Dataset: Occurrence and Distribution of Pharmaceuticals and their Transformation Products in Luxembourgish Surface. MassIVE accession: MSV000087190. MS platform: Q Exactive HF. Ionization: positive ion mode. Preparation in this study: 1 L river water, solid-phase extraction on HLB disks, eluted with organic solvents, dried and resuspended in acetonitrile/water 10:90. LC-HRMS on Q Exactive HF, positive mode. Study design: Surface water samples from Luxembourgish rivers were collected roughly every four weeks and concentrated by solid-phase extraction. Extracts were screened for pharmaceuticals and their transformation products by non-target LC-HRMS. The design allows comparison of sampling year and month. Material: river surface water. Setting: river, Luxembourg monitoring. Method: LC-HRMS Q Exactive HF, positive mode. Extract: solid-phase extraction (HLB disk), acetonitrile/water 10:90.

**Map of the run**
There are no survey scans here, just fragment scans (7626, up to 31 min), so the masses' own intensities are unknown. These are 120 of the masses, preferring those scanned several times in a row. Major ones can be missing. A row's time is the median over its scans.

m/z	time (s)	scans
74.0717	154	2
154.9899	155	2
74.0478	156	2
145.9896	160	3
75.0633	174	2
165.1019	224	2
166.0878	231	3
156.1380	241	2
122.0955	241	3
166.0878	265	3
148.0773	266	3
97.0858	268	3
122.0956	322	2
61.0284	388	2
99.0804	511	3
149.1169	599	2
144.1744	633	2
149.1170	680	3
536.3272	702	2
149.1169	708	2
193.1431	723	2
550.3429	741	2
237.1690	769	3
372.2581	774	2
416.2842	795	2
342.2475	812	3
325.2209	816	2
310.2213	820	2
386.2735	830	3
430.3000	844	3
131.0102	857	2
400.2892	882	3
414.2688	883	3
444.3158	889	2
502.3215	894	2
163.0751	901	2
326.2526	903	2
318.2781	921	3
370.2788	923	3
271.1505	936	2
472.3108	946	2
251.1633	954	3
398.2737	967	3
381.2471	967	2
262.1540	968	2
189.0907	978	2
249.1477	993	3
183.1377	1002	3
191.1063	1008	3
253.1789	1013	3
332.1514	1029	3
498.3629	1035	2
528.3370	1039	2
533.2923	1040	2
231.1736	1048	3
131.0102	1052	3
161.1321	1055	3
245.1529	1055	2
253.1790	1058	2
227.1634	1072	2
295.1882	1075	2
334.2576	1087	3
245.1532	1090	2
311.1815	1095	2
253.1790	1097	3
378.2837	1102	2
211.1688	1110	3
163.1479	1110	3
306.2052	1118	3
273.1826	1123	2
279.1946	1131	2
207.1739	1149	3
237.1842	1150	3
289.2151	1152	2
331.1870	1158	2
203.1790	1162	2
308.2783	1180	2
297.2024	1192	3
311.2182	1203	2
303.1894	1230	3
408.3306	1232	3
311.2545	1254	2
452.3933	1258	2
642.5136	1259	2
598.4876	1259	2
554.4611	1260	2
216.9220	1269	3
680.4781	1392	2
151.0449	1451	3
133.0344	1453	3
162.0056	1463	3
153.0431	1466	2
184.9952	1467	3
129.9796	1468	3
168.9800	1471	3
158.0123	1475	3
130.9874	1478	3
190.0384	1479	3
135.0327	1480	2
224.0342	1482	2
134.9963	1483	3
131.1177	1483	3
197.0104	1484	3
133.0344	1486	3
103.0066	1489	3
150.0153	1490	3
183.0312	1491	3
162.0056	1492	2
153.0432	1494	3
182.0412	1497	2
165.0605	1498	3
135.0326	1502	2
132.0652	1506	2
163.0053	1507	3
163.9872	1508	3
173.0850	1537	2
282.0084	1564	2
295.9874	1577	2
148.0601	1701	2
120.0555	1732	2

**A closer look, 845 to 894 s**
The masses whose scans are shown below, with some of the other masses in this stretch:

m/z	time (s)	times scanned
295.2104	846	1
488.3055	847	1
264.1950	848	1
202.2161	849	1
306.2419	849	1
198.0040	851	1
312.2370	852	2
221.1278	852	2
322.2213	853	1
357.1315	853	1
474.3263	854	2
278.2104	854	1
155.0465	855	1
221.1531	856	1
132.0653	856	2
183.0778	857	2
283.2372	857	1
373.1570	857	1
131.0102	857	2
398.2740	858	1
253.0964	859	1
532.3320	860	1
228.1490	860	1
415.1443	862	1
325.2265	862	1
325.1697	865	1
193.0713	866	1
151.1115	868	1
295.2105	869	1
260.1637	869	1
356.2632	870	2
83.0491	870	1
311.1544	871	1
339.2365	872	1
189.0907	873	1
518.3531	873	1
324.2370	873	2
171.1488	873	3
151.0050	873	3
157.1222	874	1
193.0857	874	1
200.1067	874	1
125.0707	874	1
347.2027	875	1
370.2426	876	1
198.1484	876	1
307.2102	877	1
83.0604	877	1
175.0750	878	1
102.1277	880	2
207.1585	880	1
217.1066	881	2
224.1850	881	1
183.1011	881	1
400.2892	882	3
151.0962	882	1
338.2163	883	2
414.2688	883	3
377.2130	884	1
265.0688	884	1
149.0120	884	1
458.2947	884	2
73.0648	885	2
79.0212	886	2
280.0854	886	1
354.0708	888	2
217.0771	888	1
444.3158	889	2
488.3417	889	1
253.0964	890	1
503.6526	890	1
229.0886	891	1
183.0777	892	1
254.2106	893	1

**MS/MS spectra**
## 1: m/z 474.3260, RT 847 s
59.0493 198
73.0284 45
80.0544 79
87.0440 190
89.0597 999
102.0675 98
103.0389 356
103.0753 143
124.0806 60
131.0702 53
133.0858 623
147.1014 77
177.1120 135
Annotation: Likely formula C21H44O10 ([M+NH4]+, ion C21H48NO10+). Confidence 0.96. Likely class: Organooxygen compounds.
Structure candidates for C21H44O10 [M+NH4]+, most likely first: CCOCCOCCOCCOCCOCCOCCOCCOCCOCCOC 0.12 | not listed 0.88
Annotated peaks: 59.0493 C3H7O+ | 73.0284 C3H5O2+ | 87.0440 C4H7O2+ | 89.0597 C4H9O2+ | 103.0389 C4H7O3+ | 103.0753 C5H11O2+ | 131.0702 C6H11O3+ | 133.0858 C6H13O3+ | 147.1014 C7H15O3+ | 177.1120 C8H17O4+

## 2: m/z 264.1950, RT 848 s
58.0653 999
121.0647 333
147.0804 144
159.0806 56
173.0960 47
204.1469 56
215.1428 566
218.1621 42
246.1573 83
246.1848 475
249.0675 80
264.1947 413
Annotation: Composition C16H26NO2+; not identified further. Confidence 0.99.
Annotated peaks: 58.0653 C3H8N+ | 121.0647 C8H9O+ | 147.0804 C10H11O+ | 215.1428 C15H19O+ | 246.1848 C16H24NO+ (loss of H2O) | 264.1947 precursor

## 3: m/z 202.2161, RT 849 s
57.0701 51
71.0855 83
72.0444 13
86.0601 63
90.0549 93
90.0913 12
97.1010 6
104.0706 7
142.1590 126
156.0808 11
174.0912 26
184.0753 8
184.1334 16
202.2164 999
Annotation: Likely formula C12H27NO ([M+H]+, ion C12H28NO+). Confidence 0.91.
Annotated peaks: 57.0701 C4H9+ | 71.0855 C5H11+ | 90.0913 C4H12NO+ | 97.1010 C7H13+ | 142.1590 C9H20N+ (loss of C3H8O) | 202.2164 precursor

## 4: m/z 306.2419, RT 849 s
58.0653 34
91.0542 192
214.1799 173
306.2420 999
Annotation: Likely formula C19H32NO2 ([M]+, ion C19H32NO2+). Confidence 0.98.
Structure candidates for C19H32NO2 [M]+, most likely first: C[N+](C)(CCCCCCCCCC(=O)O)Cc1ccccc1 (in silico) 0.21 | not listed 0.79
Annotated peaks: 58.0653 C3H8N+ | 91.0542 C7H7+ | 214.1799 C12H24NO2+ (loss of C7H8) | 306.2420 precursor

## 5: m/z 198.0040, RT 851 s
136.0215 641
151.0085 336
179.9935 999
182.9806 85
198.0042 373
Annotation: Likely formula C8H7NOS2 ([M+H]+, ion C8H8NOS2+). Confidence 0.89.
Structure candidates for C8H7NOS2 [M+H]+, most likely first: 2-methylsulfinyl-1,3-benzothiazole, CS(=O)c1nc2ccccc2s1 (in silico) 0.21 | not listed 0.79
Annotated peaks: 136.0215 C7H6NS+ (loss of CH2OS) | 151.0085 C7H5NOS+• | 179.9935 C8H6NS2+ (loss of H2O) | 198.0042 precursor

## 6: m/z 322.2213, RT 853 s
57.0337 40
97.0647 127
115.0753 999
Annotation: Likely formula C15H28O6 ([M+NH4]+, ion C15H32NO6+). Confidence 0.90.
Annotated peaks: 57.0337 C3H5O+ | 97.0647 C6H9O+ | 115.0753 C6H11O2+

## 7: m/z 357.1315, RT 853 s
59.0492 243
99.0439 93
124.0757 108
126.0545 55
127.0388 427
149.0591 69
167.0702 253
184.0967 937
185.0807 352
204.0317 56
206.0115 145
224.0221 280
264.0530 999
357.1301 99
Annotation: Level 2: topiramate | C12H21NO8S | [M+NH4]+ | CC1(C)OC2COC3(COS(N)(=O)=O)OC(C)(C)OC3C2O1 Isomers are not excluded.
Annotated peaks: 59.0492 C3H7O+ | 99.0439 C5H7O2+ | 124.0757 C7H10NO+ | 126.0545 C6H8NO2+ | 127.0388 C6H7O3+ | 149.0591 C9H9O2+ | 167.0702 C9H11O3+ | 184.0967 C9H14NO3+ | 185.0807 C9H13O4+ | 224.0221 C6H10NO6S+ | 264.0530 C9H14NO6S+ | 357.1301 precursor

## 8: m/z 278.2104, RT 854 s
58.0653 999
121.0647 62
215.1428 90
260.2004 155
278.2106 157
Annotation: Neutral formula C17H27NO2 ([M+H]+); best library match Venlafaxine, SMILES COc1ccc(C(CN(C)C)C2(O)CCCCC2)cc1. Ambiguous: Zenidolol (Cc1ccc(OCC(O)C(C)NC(C)C)c2c1CCC2) fits too.
Annotated peaks: 58.0653 C3H8N+ | 121.0647 C8H9O+ | 215.1428 C15H19O+ | 260.2004 C17H26NO+ (loss of H2O) | 278.2106 precursor

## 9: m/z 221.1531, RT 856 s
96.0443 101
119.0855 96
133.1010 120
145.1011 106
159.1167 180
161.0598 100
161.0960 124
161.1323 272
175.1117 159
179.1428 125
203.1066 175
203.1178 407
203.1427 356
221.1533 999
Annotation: Composition C14H21O2+; not identified further. Confidence 0.99.
Annotated peaks: 119.0855 C9H11+ | 133.1010 C10H13+ (loss of C4H8O2) | 145.1011 C11H13+ (loss of C3H8O2) | 159.1167 C12H15+ (loss of C2H6O2) | 161.0960 C11H13O+ (loss of C3H8O) | 161.1323 C12H17+ (loss of C2H4O2) | 175.1117 C12H15O+ (loss of C2H6O) | 179.1428 C12H19O+ (loss of C2H2O) | 203.1427 C14H19O+ (loss of H2O) | 221.1533 precursor

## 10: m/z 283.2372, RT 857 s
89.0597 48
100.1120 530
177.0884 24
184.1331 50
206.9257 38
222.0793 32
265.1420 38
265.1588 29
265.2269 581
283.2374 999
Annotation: Composition C16H31N2O2+; not identified further. Confidence 0.99.
Annotated peaks: 100.1120 C6H14N+ | 184.1331 C10H18NO2+ (loss of C6H13N) | 265.2269 C16H29N2O+ (loss of H2O) | 283.2374 precursor

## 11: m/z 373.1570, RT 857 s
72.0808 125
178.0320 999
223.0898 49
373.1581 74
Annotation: Best structure, with high confidence: Desacetyldiltiazem, COc1ccc(C2Sc3ccccc3N(CCN(C)C)C(=O)C2O)cc1 (C20H24N2O3S, [M+H]+). Confidence 0.99. Likely class: Benzothiazepines.
Structure candidates for C20H24N2O3S [M+H]+, most likely first: Desacetyldiltiazem, COc1ccc(C2Sc3ccccc3N(CCN(C)C)C(=O)C2O)cc1 0.99 | not listed 0.01
Annotated peaks: 72.0808 C4H10N+ from *CCN(C)C | 178.0320 C9H8NOS+ | 223.0898 C11H15N2OS+ | 373.1581 precursor

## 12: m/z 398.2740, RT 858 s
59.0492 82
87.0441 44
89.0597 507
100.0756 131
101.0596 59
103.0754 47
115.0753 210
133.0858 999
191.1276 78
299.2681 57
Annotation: Likely formula C18H36O8 ([M+NH4]+, ion C18H40NO8+). Confidence 0.85.
Annotated peaks: 59.0492 C3H7O+ | 87.0441 C4H7O2+ | 89.0597 C4H9O2+ | 101.0596 C5H9O2+ | 103.0754 C5H11O2+ | 115.0753 C6H11O2+ | 133.0858 C6H13O3+ | 191.1276 C9H19O4+

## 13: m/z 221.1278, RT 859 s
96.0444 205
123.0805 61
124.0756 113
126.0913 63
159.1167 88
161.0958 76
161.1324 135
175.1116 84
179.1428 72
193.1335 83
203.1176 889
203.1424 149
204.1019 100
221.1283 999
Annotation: Likely formula C12H16N2O2 ([M+H]+, ion C12H17N2O2+). Confidence 0.85.
Annotated peaks: 96.0444 C5H6NO+ | 123.0805 C8H11O+ (loss of C4H6N2O) | 124.0756 C7H10NO+ (loss of C5H7NO) | 126.0913 C7H12NO+ (loss of C5H5NO) | 161.0958 C11H13O+ (loss of CH4N2O) | 193.1335 C11H17N2O+ (loss of CO) | 203.1176 C12H15N2O+ (loss of H2O) | 204.1019 C12H14NO2+ (loss of NH3) | 221.1283 precursor

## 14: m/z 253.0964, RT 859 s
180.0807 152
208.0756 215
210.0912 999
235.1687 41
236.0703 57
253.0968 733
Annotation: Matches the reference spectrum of 2-Hydroxycarbamazepine. Formula C15H12N2O2, ion [M+H]+, structure c12ccc(O)cc1C=Cc1ccccc1N2C(N)=O. Alternative with the same formula: 3-Hydroxycarbamazepine (NC(=O)N1c2ccccc2C=Cc2ccc(O)cc21).
Annotated peaks: 208.0756 C14H10NO+ (loss of CH3NO) | 210.0912 C14H12NO+ (loss of HNCO) | 236.0703 C15H10NO2+ (loss of NH3) | 253.0968 precursor

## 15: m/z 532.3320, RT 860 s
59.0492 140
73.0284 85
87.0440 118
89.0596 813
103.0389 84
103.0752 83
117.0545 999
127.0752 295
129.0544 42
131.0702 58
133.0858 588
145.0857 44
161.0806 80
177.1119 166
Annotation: Likely formula C23H46O12 ([M+NH4]+, ion C23H50NO12+). Confidence 0.96. Likely class: Carboxylic acids and derivatives.
Annotated peaks: 59.0492 C3H7O+ | 73.0284 C3H5O2+ | 87.0440 C4H7O2+ | 89.0596 C4H9O2+ | 103.0389 C4H7O3+ | 103.0752 C5H11O2+ | 117.0545 C5H9O3+ | 127.0752 C7H11O2+ | 129.0544 C6H9O3+ | 131.0702 C6H11O3+ | 133.0858 C6H13O3+ | 145.0857 C7H13O3+ | 161.0806 C7H13O4+ | 177.1119 C8H17O4+

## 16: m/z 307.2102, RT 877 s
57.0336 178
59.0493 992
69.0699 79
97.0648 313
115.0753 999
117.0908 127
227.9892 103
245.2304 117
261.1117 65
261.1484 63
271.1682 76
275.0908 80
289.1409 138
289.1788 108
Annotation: Best ion formula, uncertain: C15H31O6+. Confidence 0.76.
Annotated peaks: 57.0336 C3H5O+ | 59.0493 C3H7O+ | 69.0699 C5H9+ | 97.0648 C6H9O+ | 115.0753 C6H11O2+ | 117.0908 C6H13O2+

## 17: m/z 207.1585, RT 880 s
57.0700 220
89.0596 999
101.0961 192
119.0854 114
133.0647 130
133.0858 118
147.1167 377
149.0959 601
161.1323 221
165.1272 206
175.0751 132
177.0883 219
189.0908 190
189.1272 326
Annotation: [M+H]+ of C10H22O4; probably Triethylene glycol monobutyl ether, CCCCOCCOCCOCCO or a near isomer.

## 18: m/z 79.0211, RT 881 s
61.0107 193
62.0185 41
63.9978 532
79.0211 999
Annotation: Best structure, with high confidence: Dimethyl sulfoxide, C[S+](C)[O-] (C2H6OS, [M+H]+). Confidence 0.90.
Structure candidates for C2H6OS [M+H]+, most likely first: Dimethyl sulfoxide, C[S+](C)[O-] 0.90 | not listed 0.10
Annotated peaks: 61.0107 C2H5S+ (loss of H2O) | 79.0211 precursor

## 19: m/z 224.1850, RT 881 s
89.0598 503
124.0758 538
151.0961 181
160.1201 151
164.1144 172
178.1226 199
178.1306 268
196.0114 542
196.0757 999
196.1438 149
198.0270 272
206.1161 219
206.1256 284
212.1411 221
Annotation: Best ion formula, uncertain: C10H26NO4+.

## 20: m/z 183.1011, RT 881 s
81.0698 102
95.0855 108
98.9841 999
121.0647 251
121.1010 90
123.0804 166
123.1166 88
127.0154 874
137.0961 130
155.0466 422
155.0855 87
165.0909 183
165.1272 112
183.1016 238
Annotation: Likely formula C10H14O3 ([M+H]+, ion C10H15O3+).

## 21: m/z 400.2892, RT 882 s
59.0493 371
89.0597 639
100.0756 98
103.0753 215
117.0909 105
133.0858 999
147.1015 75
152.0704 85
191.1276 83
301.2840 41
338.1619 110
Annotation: Likely formula C18H38O8 ([M+NH4]+, ion C18H42NO8+). Confidence 0.72.
Structure candidates for C18H38O8 [M+NH4]+, most likely first: CC(CO)OCC(C)OCC(C)OCC(C)OCCOCCOCCO (in silico) 0.06 | CCCCOCCOCCOCCOCCOCCOCCOCCO 0.04 | CC(O)COC(C)COC(C)COC(C)COCCOCCOCCO (in silico) 0.03 | not listed 0.87
Annotated peaks: 59.0493 C3H7O+ | 89.0597 C4H9O2+ | 103.0753 C5H11O2+ | 117.0909 C6H13O2+ | 133.0858 C6H13O3+ | 147.1015 C7H15O3+ | 152.0704 C8H10NO2+ | 191.1276 C9H19O4+

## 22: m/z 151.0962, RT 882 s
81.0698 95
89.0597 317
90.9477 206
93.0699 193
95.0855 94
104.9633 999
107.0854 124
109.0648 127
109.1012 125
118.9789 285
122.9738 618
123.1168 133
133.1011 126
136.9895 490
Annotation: Likely formula C6H14O4 ([M+H]+, ion C6H15O4+). Much of the strong signal is not assigned to this ion.

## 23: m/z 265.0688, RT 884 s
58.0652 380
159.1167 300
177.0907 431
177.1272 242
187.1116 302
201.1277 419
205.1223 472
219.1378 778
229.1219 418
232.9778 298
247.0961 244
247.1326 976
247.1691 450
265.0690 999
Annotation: Composition C12H10N4NaO2+; not identified further. This ion alone may not settle the call.

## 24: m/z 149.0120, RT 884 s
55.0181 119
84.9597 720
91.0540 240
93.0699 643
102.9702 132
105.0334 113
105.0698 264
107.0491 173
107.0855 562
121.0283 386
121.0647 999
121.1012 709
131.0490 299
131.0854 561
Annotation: Mass differences fit C2H6O to 102.9702. Low-mass fragments fit 55.0181 C3H3O+. No formula scored well. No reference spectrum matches.

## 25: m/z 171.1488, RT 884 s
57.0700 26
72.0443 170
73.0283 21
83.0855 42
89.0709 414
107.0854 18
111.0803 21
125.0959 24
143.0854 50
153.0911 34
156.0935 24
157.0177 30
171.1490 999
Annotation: [M+H]+ of C9H18N2O; best candidate, uncertain: 3-Cyclohexyl-1,1-dimethylurea, CN(C)C(=O)NC1CCCCC1. Confidence 0.63.
Structure candidates for C9H18N2O [M+H]+, most likely first: 3-Cyclohexyl-1,1-dimethylurea, CN(C)C(=O)NC1CCCCC1 0.63 | not listed 0.37
Annotated peaks: 57.0700 C4H9+ | 72.0443 C3H6NO+ (loss of C6H13N) | 83.0855 C6H11+ (loss of C3H8N2O) | 89.0709 C3H9N2O+ (loss of C6H10) | 107.0854 C8H11+ | 111.0803 C7H11O+ (loss of C2H8N2) | 125.0959 C8H13O+ (loss of CH6N2) | 171.1490 precursor

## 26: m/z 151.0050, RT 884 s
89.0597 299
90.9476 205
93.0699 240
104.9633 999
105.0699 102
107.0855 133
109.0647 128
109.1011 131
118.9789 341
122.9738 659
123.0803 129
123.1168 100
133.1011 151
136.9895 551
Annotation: Likely inorganic or metal-containing ion. Confidence 0.80.

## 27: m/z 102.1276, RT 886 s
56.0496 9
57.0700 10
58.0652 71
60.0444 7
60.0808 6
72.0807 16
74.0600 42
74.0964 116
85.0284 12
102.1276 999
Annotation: Likely Triethylamine, CCN(CC)CC (C6H15N, [M+H]+). Confidence 0.75.
Structure candidates for C6H15N [M+H]+, most likely first: Triethylamine, CCN(CC)CC 0.75 | not listed 0.25
Annotated peaks: 57.0700 C4H9+ (loss of C2H7N) | 58.0652 C3H8N+ (loss of C3H8) | 60.0808 C3H10N+ (loss of C3H6) | 72.0807 C4H10N+ (loss of C2H6) | 74.0964 C4H12N+ (loss of C2H4) | 102.1276 precursor

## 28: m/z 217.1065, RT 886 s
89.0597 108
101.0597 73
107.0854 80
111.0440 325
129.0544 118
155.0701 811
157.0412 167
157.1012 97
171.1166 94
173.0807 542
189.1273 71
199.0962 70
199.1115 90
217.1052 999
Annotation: Ranked ion formulas (unconfirmed): C10H17O5+ 0.88. The first would be C10H16O5 as [M+H]+. Under C10H17O5+: assigned ions: 199.0962 C10H15O4+, 173.0807 C8H13O4+, 155.0701 C8H11O3+, 129.0544 C6H9O3+, 111.0440 C6H7O2+, 107.0854 C8H11+, 101.0597 C5H9O2+, 89.0597 C4H9O2+. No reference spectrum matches.

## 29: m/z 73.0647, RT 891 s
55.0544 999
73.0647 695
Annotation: Likely formula C4H8O ([M+H]+, ion C4H9O+). Confidence 0.95.
Structure candidates for C4H8O [M+H]+, most likely first: Butanone, CCC(C)=O 0.47 | 2-methylpropanal, CC(C)C=O 0.11 | not listed 0.42
Annotated peaks: 55.0544 C4H7+ (loss of H2O) | 73.0647 precursor

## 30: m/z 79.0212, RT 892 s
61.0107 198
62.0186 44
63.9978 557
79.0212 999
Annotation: Best structure, with high confidence: Dimethyl sulfoxide, C[S+](C)[O-] (C2H6OS, [M+H]+). Confidence 0.90.
Structure candidates for C2H6OS [M+H]+, most likely first: Dimethyl sulfoxide, C[S+](C)[O-] 0.90 | not listed 0.10
Annotated peaks: 61.0107 C2H5S+ (loss of H2O) | 79.0212 precursor

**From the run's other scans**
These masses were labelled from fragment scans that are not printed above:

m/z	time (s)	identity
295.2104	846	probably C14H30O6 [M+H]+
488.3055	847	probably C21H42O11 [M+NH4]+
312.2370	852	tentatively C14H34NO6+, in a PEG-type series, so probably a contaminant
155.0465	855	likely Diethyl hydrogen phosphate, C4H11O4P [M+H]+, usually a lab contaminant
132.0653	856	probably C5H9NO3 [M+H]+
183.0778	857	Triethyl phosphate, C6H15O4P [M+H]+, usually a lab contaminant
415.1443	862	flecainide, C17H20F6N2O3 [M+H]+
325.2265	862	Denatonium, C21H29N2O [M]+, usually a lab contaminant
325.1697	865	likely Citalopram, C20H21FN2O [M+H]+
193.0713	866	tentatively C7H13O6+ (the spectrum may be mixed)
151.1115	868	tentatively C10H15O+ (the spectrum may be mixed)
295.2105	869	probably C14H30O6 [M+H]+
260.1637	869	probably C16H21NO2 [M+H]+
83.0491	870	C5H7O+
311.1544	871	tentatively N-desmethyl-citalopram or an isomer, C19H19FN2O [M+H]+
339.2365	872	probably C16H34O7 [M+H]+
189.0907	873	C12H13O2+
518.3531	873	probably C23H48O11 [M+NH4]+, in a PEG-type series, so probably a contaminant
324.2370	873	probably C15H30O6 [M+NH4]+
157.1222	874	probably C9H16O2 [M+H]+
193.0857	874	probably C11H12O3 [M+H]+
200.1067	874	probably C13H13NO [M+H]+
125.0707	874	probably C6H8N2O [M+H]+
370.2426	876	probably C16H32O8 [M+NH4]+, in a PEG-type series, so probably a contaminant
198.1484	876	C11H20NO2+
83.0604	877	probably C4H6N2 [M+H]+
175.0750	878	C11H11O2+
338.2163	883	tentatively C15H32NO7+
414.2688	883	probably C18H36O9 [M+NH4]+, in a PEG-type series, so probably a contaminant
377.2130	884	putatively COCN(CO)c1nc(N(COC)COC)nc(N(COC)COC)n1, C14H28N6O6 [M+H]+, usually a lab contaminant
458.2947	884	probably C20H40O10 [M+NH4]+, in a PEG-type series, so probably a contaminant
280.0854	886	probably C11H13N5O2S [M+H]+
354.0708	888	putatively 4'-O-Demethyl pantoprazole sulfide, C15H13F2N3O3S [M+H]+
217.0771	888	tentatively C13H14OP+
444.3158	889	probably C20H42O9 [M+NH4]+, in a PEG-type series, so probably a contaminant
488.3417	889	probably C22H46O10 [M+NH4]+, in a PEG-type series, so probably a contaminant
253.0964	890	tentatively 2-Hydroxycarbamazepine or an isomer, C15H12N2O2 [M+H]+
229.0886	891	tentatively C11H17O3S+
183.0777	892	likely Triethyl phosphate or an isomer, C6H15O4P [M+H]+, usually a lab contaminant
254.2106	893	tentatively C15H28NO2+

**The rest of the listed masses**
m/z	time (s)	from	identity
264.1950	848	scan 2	C16H26NO2+
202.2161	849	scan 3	probably C12H27NO [M+H]+
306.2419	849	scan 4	probably C19H32NO2 [M]+
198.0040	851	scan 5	probably C8H7NOS2 [M+H]+
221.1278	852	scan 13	probably C12H16N2O2 [M+H]+
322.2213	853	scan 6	probably C15H28O6 [M+NH4]+
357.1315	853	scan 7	putatively topiramate or an isomer, C12H21NO8S [M+NH4]+
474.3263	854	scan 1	probably C21H44O10 [M+NH4]+, in a PEG-type series, so probably a contaminant
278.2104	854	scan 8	putatively Venlafaxine or an isomer, C17H27NO2 [M+H]+
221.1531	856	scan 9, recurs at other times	C14H21O2+ (perhaps background, or a peak's tail)
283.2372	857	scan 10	C16H31N2O2+
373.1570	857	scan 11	Desacetyldiltiazem, C20H24N2O3S [M+H]+
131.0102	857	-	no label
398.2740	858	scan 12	probably C18H36O8 [M+NH4]+, in a PEG-type series, so probably a contaminant
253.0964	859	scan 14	putatively 2-Hydroxycarbamazepine or an isomer, C15H12N2O2 [M+H]+
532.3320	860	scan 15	probably C23H46O12 [M+NH4]+
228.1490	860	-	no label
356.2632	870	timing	probably [M+NH4]+ of the molecule that gives 339.2365 (C16H34O7)
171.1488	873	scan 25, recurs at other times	tentatively 3-Cyclohexyl-1,1-dimethylurea, C9H18N2O [M+H]+ (perhaps background, or a peak's tail)
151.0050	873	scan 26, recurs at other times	probably an inorganic or metal-containing ion (perhaps background, or a peak's tail)
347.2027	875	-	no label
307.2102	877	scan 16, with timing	probably [M+H]+ of the molecule that gives 324.2370 (C15H30O6)
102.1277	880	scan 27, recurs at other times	likely Triethylamine, C6H15N [M+H]+, usually a lab contaminant (perhaps background, or a peak's tail)
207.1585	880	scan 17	likely Triethylene glycol monobutyl ether or an isomer, C10H22O4 [M+H]+, usually a lab contaminant
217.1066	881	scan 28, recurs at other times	no label (perhaps background, or a peak's tail)
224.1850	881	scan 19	tentatively C10H26NO4+, in a PEG-type series, so probably a contaminant
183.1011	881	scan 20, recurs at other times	probably C10H14O3 [M+H]+ (perhaps background, or a peak's tail)
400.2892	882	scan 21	probably C18H38O8 [M+NH4]+, in a PEG-type series, so probably a contaminant
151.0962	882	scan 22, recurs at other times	probably C6H14O4 [M+H]+ (the spectrum may be mixed) (perhaps background, or a peak's tail)
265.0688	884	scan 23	probably C12H10N4NaO2+
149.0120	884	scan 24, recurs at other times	no label (perhaps background, or a peak's tail)
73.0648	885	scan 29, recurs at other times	probably C4H8O [M+H]+ (perhaps background, or a peak's tail)
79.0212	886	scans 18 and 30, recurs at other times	Dimethyl sulfoxide, C2H6OS [M+H]+, usually a lab contaminant (perhaps background, or a peak's tail)
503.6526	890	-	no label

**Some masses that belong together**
- At 872 s, 2 masses probably come from one molecule, C16H34O7: 339.2365 [M+H]+ and 356.2632 [M+NH4]+.
- At 873 s, 2 masses probably come from one molecule, C15H30O6: 324.2370 [M+NH4]+ and 307.2102 [M+H]+.